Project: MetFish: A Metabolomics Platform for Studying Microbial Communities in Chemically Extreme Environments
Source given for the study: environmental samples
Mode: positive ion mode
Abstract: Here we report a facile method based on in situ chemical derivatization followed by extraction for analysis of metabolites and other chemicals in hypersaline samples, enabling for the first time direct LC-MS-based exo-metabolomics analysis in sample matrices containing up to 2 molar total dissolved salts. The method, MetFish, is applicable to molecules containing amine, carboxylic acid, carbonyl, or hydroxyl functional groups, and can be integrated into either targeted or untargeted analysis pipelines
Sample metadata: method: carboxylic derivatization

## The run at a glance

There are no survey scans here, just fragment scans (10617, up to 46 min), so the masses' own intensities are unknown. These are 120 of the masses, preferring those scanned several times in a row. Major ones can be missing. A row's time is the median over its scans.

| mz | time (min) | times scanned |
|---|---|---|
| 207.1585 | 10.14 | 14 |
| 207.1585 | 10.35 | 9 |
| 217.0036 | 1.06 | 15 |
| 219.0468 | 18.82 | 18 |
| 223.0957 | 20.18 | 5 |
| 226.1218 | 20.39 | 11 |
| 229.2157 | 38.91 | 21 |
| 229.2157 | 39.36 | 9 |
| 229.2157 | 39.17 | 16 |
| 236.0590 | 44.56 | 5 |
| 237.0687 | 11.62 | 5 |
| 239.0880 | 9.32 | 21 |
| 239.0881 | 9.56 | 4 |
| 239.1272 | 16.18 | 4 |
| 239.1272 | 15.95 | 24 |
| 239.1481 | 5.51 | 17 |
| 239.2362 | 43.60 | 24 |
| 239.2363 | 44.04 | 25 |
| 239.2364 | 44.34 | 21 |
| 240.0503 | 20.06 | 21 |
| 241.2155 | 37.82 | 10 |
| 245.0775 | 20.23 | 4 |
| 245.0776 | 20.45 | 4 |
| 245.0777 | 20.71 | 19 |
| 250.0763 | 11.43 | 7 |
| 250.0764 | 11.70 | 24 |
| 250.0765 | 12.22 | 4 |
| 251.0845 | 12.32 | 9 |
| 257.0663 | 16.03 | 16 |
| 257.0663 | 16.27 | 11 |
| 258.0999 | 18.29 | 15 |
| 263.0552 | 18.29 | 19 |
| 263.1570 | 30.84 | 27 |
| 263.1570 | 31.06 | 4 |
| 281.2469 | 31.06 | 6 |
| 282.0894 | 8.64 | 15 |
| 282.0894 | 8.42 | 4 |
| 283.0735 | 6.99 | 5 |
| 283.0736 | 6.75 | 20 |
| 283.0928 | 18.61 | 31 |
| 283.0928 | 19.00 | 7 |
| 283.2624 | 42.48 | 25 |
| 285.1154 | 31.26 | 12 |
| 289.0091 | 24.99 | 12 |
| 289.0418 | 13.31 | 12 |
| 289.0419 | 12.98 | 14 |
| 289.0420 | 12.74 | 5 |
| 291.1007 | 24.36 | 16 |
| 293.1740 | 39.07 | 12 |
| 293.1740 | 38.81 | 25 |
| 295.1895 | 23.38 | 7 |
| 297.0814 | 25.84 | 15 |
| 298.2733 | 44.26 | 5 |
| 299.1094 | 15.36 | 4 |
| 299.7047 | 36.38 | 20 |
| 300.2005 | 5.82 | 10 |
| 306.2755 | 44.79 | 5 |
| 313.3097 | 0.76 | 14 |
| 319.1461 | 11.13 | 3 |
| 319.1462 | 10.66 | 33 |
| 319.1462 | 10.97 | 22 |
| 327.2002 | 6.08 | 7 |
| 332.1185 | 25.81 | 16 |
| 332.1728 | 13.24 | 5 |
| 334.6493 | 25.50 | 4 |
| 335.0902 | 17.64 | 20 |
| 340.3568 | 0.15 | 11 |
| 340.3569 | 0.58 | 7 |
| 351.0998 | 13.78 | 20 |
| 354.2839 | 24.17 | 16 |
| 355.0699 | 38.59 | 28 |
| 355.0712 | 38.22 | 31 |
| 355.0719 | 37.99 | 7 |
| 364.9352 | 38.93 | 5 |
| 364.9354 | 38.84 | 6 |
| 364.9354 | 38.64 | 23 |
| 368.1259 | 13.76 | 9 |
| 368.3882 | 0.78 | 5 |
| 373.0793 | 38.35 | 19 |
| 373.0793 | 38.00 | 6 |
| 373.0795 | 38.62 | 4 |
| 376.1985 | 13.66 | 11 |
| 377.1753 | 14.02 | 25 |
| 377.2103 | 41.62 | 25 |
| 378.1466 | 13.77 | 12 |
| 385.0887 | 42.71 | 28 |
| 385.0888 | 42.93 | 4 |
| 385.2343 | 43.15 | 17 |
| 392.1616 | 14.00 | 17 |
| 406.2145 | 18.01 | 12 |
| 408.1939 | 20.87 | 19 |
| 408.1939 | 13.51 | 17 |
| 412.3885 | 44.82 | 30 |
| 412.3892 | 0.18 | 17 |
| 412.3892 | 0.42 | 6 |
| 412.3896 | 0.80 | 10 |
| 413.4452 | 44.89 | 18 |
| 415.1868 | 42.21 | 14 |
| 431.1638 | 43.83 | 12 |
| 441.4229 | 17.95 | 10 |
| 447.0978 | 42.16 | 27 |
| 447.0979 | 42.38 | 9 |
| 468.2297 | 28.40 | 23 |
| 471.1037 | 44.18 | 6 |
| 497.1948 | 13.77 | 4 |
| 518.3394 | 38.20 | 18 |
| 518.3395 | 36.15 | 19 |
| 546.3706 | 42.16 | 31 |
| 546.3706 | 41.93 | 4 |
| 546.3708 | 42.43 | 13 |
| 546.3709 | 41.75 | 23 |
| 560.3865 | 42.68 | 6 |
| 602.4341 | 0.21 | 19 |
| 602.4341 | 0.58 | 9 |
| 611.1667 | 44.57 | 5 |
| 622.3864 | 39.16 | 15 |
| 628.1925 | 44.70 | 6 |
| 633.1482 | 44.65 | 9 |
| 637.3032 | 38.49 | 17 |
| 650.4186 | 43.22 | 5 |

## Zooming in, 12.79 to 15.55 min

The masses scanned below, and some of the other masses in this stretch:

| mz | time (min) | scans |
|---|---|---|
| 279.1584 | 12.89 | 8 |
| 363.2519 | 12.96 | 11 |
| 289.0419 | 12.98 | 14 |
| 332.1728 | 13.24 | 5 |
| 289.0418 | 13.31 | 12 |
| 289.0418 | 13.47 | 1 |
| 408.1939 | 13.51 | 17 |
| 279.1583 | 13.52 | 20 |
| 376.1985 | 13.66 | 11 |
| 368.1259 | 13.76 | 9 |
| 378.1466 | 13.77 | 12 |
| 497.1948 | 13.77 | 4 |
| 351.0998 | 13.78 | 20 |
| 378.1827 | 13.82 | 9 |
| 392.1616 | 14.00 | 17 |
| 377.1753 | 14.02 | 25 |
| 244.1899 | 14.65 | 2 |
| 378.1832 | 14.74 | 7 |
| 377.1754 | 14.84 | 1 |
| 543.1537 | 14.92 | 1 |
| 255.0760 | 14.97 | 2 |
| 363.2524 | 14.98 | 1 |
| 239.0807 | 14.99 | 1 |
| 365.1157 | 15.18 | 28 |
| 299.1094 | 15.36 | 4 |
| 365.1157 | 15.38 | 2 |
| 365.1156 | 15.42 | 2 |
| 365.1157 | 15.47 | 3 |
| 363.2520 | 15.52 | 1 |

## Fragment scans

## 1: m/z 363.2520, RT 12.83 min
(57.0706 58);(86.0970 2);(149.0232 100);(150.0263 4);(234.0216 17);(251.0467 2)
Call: Tentatively Diheptyl phthalate, CCCCCCCOC(=O)c1ccccc1C(=O)OCCCCCCC or a related isomer (C22H34O4, [M+H]+).
Annotated peaks: 149.0232 C8H5O3+ | 57.0706 C4H9+

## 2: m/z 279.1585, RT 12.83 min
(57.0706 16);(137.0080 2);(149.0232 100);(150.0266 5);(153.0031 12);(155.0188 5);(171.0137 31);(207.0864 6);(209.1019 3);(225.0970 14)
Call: C16H23O4+; most likely C16H22O4 as [M+H]+. No structure assigned.
Annotated peaks: 149.0232 C8H5O3+ | 57.0706 C4H9+

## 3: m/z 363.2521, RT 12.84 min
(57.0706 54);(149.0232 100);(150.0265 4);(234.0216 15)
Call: Tentatively Diheptyl phthalate, CCCCCCCOC(=O)c1ccccc1C(=O)OCCCCCCC or a related isomer (C22H34O4, [M+H]+).
Annotated peaks: 149.0232 C8H5O3+ | 57.0706 C4H9+

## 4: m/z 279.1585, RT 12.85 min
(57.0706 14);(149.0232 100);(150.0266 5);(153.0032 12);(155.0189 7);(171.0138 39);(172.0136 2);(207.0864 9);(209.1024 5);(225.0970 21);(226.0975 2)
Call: C16H23O4+; most likely C16H22O4 as [M+H]+. No structure assigned.
Annotated peaks: 149.0232 C8H5O3+ | 57.0706 C4H9+

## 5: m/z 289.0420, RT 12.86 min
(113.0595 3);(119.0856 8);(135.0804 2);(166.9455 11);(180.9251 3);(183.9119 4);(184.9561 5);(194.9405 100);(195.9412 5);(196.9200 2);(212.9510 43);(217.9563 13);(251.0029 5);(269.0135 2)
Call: Likely inorganic or metal-containing ion.

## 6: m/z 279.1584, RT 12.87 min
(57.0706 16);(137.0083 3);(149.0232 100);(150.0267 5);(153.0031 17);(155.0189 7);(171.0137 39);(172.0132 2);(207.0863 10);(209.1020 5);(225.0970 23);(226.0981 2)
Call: C16H23O4+; most likely C16H22O4 as [M+H]+. No structure assigned.
Annotated peaks: 149.0232 C8H5O3+ | 57.0706 C4H9+

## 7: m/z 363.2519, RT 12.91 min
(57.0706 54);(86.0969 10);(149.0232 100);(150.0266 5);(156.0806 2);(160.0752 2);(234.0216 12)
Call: Ion formula probably C22H35O4+. This spectrum alone may not be enough to confirm it.
Structure candidates for C22H34O4 [M+H]+, most likely first: Diisoheptyl phthalate, CC(C)CCCCOC(=O)c1ccccc1C(=O)OCCCCC(C)C: 0.18 | Diheptyl phthalate, CCCCCCCOC(=O)c1ccccc1C(=O)OCCCCCCC: 0.10 | other: 0.72
Annotated peaks: 149.0232 C8H5O3+ | 57.0706 C4H9+

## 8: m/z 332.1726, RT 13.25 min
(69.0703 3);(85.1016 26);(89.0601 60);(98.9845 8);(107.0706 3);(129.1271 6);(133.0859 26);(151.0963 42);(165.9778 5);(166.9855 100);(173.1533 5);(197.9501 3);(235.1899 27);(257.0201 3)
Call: C12H30NO7S+; most likely C12H26O7S as [M+NH4]+. No structure assigned. Class: Organic sulfuric acids and derivatives.
Structure candidates for C12H26O7S [M+NH4]+, most likely first: 2-[2-(2-hexoxyethoxy)ethoxy]ethyl hydrogen sulfate, CCCCCCOCCOCCOCCOS(=O)(=O)O: 0.50 | other: 0.50
Annotated peaks: 235.1899 C12H27O4+ | 173.1533 C10H21O2+ | 151.0963 C6H15O4+ | 133.0859 C6H13O3+ | 129.1271 C8H17O+ | 89.0601 C4H9O2+ | 85.1016 C6H13+

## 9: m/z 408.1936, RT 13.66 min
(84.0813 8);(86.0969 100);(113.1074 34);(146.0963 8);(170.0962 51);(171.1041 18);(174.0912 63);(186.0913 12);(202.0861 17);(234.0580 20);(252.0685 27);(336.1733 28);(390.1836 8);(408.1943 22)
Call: C20H30N3O4S+; most likely C20H29N3O4S as [M+H]+. No structure assigned.
Structure candidates for C20H29N3O4S [M+H]+, most likely first: CC(O)C(=O)NCCCCCNS(=O)(=O)c1cccc2c(N(C)C)cccc12 (in silico): 0.21 | other: 0.79
Annotated peaks: 408.1943 precursor | 252.0685 C12H14NO3S+ | 234.0580 C12H12NO2S+ | 202.0861 C12H12NO2+ | 186.0913 C12H12NO+ | 174.0912 C11H12NO+ | 171.1041 C12H13N+• | 170.0962 C12H12N+ | 146.0963 C10H12N+ | 113.1074 C6H13N2+ | 86.0969 C5H12N+ | 84.0813 C5H10N+

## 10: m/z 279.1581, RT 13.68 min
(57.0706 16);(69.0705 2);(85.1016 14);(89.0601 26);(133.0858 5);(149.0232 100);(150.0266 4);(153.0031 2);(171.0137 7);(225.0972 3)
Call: C16H23O4+; most likely C16H22O4 as [M+H]+. No structure assigned.
Annotated peaks: 149.0232 C8H5O3+ | 85.1016 C6H13+ | 57.0706 C4H9+

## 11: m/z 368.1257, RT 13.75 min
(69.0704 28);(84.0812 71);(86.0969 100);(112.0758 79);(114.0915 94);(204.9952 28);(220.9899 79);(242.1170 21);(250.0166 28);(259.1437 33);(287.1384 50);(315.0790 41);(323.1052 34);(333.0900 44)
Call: Ion formula probably C16H22N3O5S+. This ion alone may not settle the call.
Annotated peaks: 333.0900 C16H17N2O4S+ | 259.1437 C15H19N2O2+ | 250.0166 C11H8NO4S+ | 114.0915 C6H12NO+ | 112.0758 C6H10NO+ | 86.0969 C5H12N+ | 84.0812 C5H10N+ | 69.0704 C5H9+

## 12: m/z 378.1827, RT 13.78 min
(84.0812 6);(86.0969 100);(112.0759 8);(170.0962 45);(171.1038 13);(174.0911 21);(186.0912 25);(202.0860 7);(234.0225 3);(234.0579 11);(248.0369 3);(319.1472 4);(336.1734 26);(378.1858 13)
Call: C19H28N3O3S+; most likely C19H27N3O3S as [M+H]+. No structure assigned.
Structure candidates for C19H27N3O3S [M+H]+, most likely first: CC(=O)NCCCCCNS(=O)(=O)c1cccc2c(N(C)C)cccc12 (in silico): 0.21 | other: 0.79
Annotated peaks: 378.1858 precursor | 336.1734 C17H26N3O2S+ | 234.0579 C12H12NO2S+ | 202.0860 C12H12NO2+ | 186.0912 C12H12NO+ | 174.0911 C11H12NO+ | 171.1038 C12H13N+• | 170.0962 C12H12N+ | 112.0759 C6H10NO+ | 86.0969 C5H12N+ | 84.0812 C5H10N+

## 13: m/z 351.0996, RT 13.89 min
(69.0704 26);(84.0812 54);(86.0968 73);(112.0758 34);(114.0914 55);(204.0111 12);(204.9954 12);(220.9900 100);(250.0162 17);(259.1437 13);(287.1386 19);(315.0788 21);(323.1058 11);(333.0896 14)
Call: C16H19N2O5S+; most likely C16H18N2O5S as [M+H]+. No structure assigned.
Annotated peaks: 323.1058 C15H19N2O4S+ | 287.1386 C16H19N2O3+ | 259.1437 C15H19N2O2+ | 204.0111 C10H6NO2S+ | 114.0914 C6H12NO+ | 112.0758 C6H10NO+ | 86.0968 C5H12N+ | 84.0812 C5H10N+ | 69.0704 C5H9+

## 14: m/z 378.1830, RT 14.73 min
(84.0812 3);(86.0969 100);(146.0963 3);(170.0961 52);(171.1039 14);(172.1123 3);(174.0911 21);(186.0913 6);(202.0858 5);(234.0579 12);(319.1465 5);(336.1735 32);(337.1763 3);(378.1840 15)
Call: C19H28N3O3S+; most likely C19H27N3O3S as [M+H]+. No structure assigned.
Structure candidates for C19H27N3O3S [M+H]+, most likely first: CC(=O)NCCCCCNS(=O)(=O)c1cccc2c(N(C)C)cccc12 (in silico): 0.21 | other: 0.79
Annotated peaks: 378.1840 precursor | 336.1735 C17H26N3O2S+ | 234.0579 C12H12NO2S+ | 202.0858 C12H12NO2+ | 186.0913 C12H12NO+ | 174.0911 C11H12NO+ | 171.1039 C12H13N+• | 170.0961 C12H12N+ | 86.0969 C5H12N+

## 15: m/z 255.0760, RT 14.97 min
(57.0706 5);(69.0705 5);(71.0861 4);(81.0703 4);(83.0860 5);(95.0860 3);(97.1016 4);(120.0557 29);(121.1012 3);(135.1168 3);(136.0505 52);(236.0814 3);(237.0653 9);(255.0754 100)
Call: Low-mass fragments fit 120.0557 C6H6N3+, 81.0703 C6H9+, 71.0861 C5H11+, 69.0705 C5H9+, 57.0706 C4H9+. No confident formula. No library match.

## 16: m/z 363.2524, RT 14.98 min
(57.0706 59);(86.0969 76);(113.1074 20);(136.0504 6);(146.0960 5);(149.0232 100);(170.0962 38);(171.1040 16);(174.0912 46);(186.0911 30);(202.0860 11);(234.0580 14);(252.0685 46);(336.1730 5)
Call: Low-mass fragments fit 170.0962 C12H12N+, 136.0504 C6H6N3O+, 113.1074 C6H13N2+, 86.0969 C5H12N+, 57.0706 C4H9+. No confident formula. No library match.

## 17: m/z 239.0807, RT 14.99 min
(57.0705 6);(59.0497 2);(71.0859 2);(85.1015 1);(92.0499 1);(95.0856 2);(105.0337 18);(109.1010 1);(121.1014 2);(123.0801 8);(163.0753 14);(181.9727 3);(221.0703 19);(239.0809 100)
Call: C14H11N2O2+; most likely C14H10N2O2 as [M+H]+. No structure assigned.

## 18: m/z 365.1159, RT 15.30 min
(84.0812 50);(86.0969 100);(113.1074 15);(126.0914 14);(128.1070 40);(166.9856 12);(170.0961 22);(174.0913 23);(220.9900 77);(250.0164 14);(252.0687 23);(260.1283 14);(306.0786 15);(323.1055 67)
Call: Ion formula probably C17H21N2O5S+.
Annotated peaks: 323.1055 C15H19N2O4S+ | 260.1283 C15H18NO3+ | 252.0687 C12H14NO3S+ | 250.0164 C11H8NO4S+ | 174.0913 C11H12NO+ | 170.0961 C12H12N+ | 128.1070 C7H14NO+ | 126.0914 C7H12NO+ | 113.1074 C6H13N2+ | 86.0969 C5H12N+ | 84.0812 C5H10N+

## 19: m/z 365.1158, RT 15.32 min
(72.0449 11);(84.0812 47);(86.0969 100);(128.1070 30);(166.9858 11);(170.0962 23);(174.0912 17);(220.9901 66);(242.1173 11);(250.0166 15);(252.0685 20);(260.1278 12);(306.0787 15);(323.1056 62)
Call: Ion formula probably C17H21N2O5S+.
Annotated peaks: 323.1056 C15H19N2O4S+ | 260.1278 C15H18NO3+ | 252.0685 C12H14NO3S+ | 250.0166 C11H8NO4S+ | 242.1173 C15H16NO2+ | 174.0912 C11H12NO+ | 170.0962 C12H12N+ | 128.1070 C7H14NO+ | 86.0969 C5H12N+ | 84.0812 C5H10N+ | 72.0449 C3H6NO+

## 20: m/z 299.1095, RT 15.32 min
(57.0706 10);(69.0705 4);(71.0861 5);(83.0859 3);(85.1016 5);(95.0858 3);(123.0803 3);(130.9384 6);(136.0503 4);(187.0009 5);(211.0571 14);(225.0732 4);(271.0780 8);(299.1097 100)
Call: Ion formula probably C12H20NaO7+.
Structure candidates for C12H20O7 [M+Na]+, most likely first: Triethyl citrate, CCOC(=O)CC(O)(CC(=O)OCC)C(=O)OCC: 0.26 | other: 0.74
Annotated peaks: 299.1097 precursor | 225.0732 C9H14NaO5+ | 211.0571 C8H12NaO5+ | 123.0803 C8H11O+ | 95.0858 C7H11+ | 85.1016 C6H13+ | 83.0859 C6H11+ | 71.0861 C5H11+ | 69.0705 C5H9+ | 57.0706 C4H9+

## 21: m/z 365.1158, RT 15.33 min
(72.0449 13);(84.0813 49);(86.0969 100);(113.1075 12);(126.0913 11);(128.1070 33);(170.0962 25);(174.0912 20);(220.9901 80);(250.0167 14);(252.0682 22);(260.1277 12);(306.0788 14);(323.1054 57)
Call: Ion formula probably C17H21N2O5S+.
Annotated peaks: 323.1054 C15H19N2O4S+ | 260.1277 C15H18NO3+ | 250.0167 C11H8NO4S+ | 174.0912 C11H12NO+ | 170.0962 C12H12N+ | 128.1070 C7H14NO+ | 126.0913 C7H12NO+ | 113.1075 C6H13N2+ | 86.0969 C5H12N+ | 84.0813 C5H10N+ | 72.0449 C3H6NO+

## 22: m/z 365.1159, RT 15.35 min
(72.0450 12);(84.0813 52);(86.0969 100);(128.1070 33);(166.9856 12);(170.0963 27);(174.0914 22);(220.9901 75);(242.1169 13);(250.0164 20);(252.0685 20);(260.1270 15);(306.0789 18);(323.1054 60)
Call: Ion formula probably C17H21N2O5S+.
Annotated peaks: 306.0789 C15H16NO4S+ | 252.0685 C12H14NO3S+ | 250.0164 C11H8NO4S+ | 174.0914 C11H12NO+ | 170.0963 C12H12N+ | 128.1070 C7H14NO+ | 86.0969 C5H12N+ | 84.0813 C5H10N+ | 72.0450 C3H6NO+

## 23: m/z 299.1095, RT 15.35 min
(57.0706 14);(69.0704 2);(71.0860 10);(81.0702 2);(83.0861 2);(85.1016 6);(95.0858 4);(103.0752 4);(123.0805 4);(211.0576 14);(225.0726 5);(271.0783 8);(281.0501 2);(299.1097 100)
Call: Low-mass fragments fit 123.0805 C8H11O+, 103.0752 C5H11O2+, 95.0858 C7H11+, 85.1016 C6H13+, 83.0861 C6H11+, 81.0702 C6H9+, 71.0860 C5H11+, 69.0704 C5H9+. No confident formula. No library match.

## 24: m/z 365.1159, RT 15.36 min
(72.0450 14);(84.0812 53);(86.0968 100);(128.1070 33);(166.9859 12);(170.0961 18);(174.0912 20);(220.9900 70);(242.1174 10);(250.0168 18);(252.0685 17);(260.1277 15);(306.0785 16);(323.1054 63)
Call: Ion formula probably C17H21N2O5S+.
Annotated peaks: 323.1054 C15H19N2O4S+ | 260.1277 C15H18NO3+ | 252.0685 C12H14NO3S+ | 250.0168 C11H8NO4S+ | 242.1174 C15H16NO2+ | 174.0912 C11H12NO+ | 170.0961 C12H12N+ | 128.1070 C7H14NO+ | 86.0968 C5H12N+ | 84.0812 C5H10N+ | 72.0450 C3H6NO+

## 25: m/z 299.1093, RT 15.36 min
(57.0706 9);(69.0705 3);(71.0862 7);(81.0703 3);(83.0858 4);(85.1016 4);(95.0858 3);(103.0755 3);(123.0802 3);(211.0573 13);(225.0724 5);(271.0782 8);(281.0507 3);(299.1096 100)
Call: Tentatively Triethyl citrate, CCOC(=O)CC(O)(CC(=O)OCC)C(=O)OCC (C12H20O7, [M+Na]+). Class: Carboxylic acids and derivatives.
Structure candidates for C12H20O7 [M+Na]+, most likely first: Triethyl citrate, CCOC(=O)CC(O)(CC(=O)OCC)C(=O)OCC: 0.56 | other: 0.44
Annotated peaks: 299.1096 precursor | 211.0573 C8H12NaO5+ | 123.0802 C8H11O+ | 103.0755 C5H11O2+ | 95.0858 C7H11+ | 85.1016 C6H13+ | 83.0858 C6H11+ | 81.0703 C6H9+ | 71.0862 C5H11+ | 69.0705 C5H9+ | 57.0706 C4H9+

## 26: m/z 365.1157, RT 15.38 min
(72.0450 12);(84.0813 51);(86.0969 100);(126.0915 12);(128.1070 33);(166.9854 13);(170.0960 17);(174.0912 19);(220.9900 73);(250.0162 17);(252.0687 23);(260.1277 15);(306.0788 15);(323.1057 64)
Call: Ion formula probably C17H21N2O5S+.
Annotated peaks: 323.1057 C15H19N2O4S+ | 260.1277 C15H18NO3+ | 252.0687 C12H14NO3S+ | 174.0912 C11H12NO+ | 170.0960 C12H12N+ | 128.1070 C7H14NO+ | 126.0915 C7H12NO+ | 86.0969 C5H12N+ | 84.0813 C5H10N+ | 72.0450 C3H6NO+

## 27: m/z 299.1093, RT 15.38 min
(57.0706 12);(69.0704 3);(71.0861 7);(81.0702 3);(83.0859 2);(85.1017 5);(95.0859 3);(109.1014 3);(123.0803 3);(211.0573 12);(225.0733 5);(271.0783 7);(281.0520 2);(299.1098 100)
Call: Low-mass fragments fit 123.0803 C8H11O+, 109.1014 C8H13+, 95.0859 C7H11+, 85.1017 C6H13+, 83.0859 C6H11+, 81.0702 C6H9+, 71.0861 C5H11+, 69.0704 C5H9+, 57.0706 C4H9+. No confident formula. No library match.

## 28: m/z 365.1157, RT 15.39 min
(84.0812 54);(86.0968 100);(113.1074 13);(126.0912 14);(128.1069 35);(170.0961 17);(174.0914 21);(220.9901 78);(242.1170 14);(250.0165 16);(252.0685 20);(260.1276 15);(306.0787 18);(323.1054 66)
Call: Ion formula probably C17H21N2O5S+.
Annotated peaks: 323.1054 C15H19N2O4S+ | 260.1276 C15H18NO3+ | 252.0685 C12H14NO3S+ | 250.0165 C11H8NO4S+ | 174.0914 C11H12NO+ | 170.0961 C12H12N+ | 128.1069 C7H14NO+ | 126.0912 C7H12NO+ | 113.1074 C6H13N2+ | 86.0968 C5H12N+ | 84.0812 C5H10N+

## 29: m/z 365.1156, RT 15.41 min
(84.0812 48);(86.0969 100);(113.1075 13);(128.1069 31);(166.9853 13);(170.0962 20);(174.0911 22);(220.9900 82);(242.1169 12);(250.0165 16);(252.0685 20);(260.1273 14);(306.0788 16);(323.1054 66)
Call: Ion formula probably C17H21N2O5S+.
Annotated peaks: 323.1054 C15H19N2O4S+ | 252.0685 C12H14NO3S+ | 250.0165 C11H8NO4S+ | 174.0911 C11H12NO+ | 170.0962 C12H12N+ | 128.1069 C7H14NO+ | 113.1075 C6H13N2+ | 86.0969 C5H12N+ | 84.0812 C5H10N+

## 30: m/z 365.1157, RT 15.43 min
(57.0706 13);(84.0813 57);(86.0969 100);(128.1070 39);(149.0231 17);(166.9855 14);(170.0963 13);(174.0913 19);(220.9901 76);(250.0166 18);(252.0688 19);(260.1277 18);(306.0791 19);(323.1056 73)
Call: Ion formula probably C17H21N2O5S+.
Annotated peaks: 323.1056 C15H19N2O4S+ | 306.0791 C15H16NO4S+ | 260.1277 C15H18NO3+ | 252.0688 C12H14NO3S+ | 250.0166 C11H8NO4S+ | 174.0913 C11H12NO+ | 170.0963 C12H12N+ | 149.0231 C8H5O3+ | 128.1070 C7H14NO+ | 86.0969 C5H12N+ | 84.0813 C5H10N+ | 57.0706 C4H9+

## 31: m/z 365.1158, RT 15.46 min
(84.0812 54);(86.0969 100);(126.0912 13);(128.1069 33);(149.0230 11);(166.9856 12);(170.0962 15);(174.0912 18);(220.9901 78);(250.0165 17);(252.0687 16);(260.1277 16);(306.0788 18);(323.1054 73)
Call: Ion formula probably C17H21N2O5S+.
Annotated peaks: 323.1054 C15H19N2O4S+ | 260.1277 C15H18NO3+ | 252.0687 C12H14NO3S+ | 250.0165 C11H8NO4S+ | 174.0912 C11H12NO+ | 170.0962 C12H12N+ | 149.0230 C8H5O3+ | 128.1069 C7H14NO+ | 126.0912 C7H12NO+ | 86.0969 C5H12N+ | 84.0812 C5H10N+

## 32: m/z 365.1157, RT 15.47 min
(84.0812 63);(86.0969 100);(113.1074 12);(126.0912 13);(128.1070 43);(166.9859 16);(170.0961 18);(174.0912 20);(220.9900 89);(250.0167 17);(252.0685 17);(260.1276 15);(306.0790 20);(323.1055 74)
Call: Ion formula probably C17H21N2O5S+.
Annotated peaks: 323.1055 C15H19N2O4S+ | 306.0790 C15H16NO4S+ | 260.1276 C15H18NO3+ | 252.0685 C12H14NO3S+ | 250.0167 C11H8NO4S+ | 174.0912 C11H12NO+ | 170.0961 C12H12N+ | 128.1070 C7H14NO+ | 126.0912 C7H12NO+ | 113.1074 C6H13N2+ | 86.0969 C5H12N+ | 84.0812 C5H10N+

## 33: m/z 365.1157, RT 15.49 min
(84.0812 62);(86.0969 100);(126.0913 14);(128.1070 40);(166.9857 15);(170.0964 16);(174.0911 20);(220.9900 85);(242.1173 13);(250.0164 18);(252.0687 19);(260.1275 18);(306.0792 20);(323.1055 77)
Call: Ion formula probably C17H21N2O5S+.
Annotated peaks: 323.1055 C15H19N2O4S+ | 306.0792 C15H16NO4S+ | 252.0687 C12H14NO3S+ | 250.0164 C11H8NO4S+ | 242.1173 C15H16NO2+ | 174.0911 C11H12NO+ | 170.0964 C12H12N+ | 128.1070 C7H14NO+ | 126.0913 C7H12NO+ | 86.0969 C5H12N+ | 84.0812 C5H10N+

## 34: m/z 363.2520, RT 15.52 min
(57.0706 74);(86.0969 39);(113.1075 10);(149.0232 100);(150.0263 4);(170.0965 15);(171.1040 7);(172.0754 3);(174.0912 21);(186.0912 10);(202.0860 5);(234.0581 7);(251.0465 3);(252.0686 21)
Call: Low-mass fragments fit 170.0965 C12H12N+, 113.1075 C6H13N2+, 86.0969 C5H12N+, 57.0706 C4H9+. No confident formula. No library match.

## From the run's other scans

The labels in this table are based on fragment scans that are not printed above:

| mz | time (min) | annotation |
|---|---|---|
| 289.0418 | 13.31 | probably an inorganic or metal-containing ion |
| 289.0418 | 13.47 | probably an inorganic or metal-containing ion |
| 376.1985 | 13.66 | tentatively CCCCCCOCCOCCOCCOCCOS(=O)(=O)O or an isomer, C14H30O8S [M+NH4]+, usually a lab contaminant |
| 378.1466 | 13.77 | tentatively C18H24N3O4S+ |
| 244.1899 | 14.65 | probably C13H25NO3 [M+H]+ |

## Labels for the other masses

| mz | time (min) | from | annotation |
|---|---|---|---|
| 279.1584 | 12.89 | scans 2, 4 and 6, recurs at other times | probably C16H22O4 [M+H]+ (perhaps background, or a peak's tail) |
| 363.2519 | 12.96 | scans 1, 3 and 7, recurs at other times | tentatively Diheptyl phthalate or an isomer, C22H34O4 [M+H]+, usually a lab contaminant (perhaps background, or a peak's tail) |
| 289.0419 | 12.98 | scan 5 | probably an inorganic or metal-containing ion |
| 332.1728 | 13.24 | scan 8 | probably C12H26O7S [M+NH4]+ |
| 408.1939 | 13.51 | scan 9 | probably C20H29N3O4S [M+H]+ |
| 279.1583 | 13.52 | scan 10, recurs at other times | probably C16H22O4 [M+H]+ (perhaps background, or a peak's tail) |
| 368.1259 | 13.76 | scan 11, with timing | probably [M+NH4]+ of the molecule that gives 351.0998 (C16H18N2O5S) |
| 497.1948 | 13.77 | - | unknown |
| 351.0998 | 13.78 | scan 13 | probably C16H18N2O5S [M+H]+ |
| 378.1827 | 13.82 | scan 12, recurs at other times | probably C19H27N3O3S [M+H]+ (perhaps background, or a peak's tail) |
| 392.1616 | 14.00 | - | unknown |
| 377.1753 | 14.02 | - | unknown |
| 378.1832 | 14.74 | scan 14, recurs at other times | probably C19H27N3O3S [M+H]+ (perhaps background, or a peak's tail) |
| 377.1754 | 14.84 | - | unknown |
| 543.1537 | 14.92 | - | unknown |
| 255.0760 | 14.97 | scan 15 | unknown |
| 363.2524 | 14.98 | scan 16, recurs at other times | unknown (perhaps background, or a peak's tail) |
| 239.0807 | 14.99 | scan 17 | probably C14H10N2O2 [M+H]+ |
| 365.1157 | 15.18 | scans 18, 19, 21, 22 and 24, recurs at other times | tentatively C17H21N2O5S+ (perhaps background, or a peak's tail) |
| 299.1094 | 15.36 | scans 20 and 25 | tentatively Triethyl citrate, C12H20O7 [M+Na]+, usually a lab contaminant |
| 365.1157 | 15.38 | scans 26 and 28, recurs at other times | tentatively C17H21N2O5S+ (perhaps background, or a peak's tail) |
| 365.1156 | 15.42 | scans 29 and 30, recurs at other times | tentatively C17H21N2O5S+ (perhaps background, or a peak's tail) |
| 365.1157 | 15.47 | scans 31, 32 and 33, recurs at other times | tentatively C17H21N2O5S+ (perhaps background, or a peak's tail) |
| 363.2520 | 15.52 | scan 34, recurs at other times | unknown (perhaps background, or a peak's tail) |

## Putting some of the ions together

- At 13.78 min, 2 masses probably come from one molecule, C16H18N2O5S: 351.0998 [M+H]+ and 368.1259 [M+NH4]+.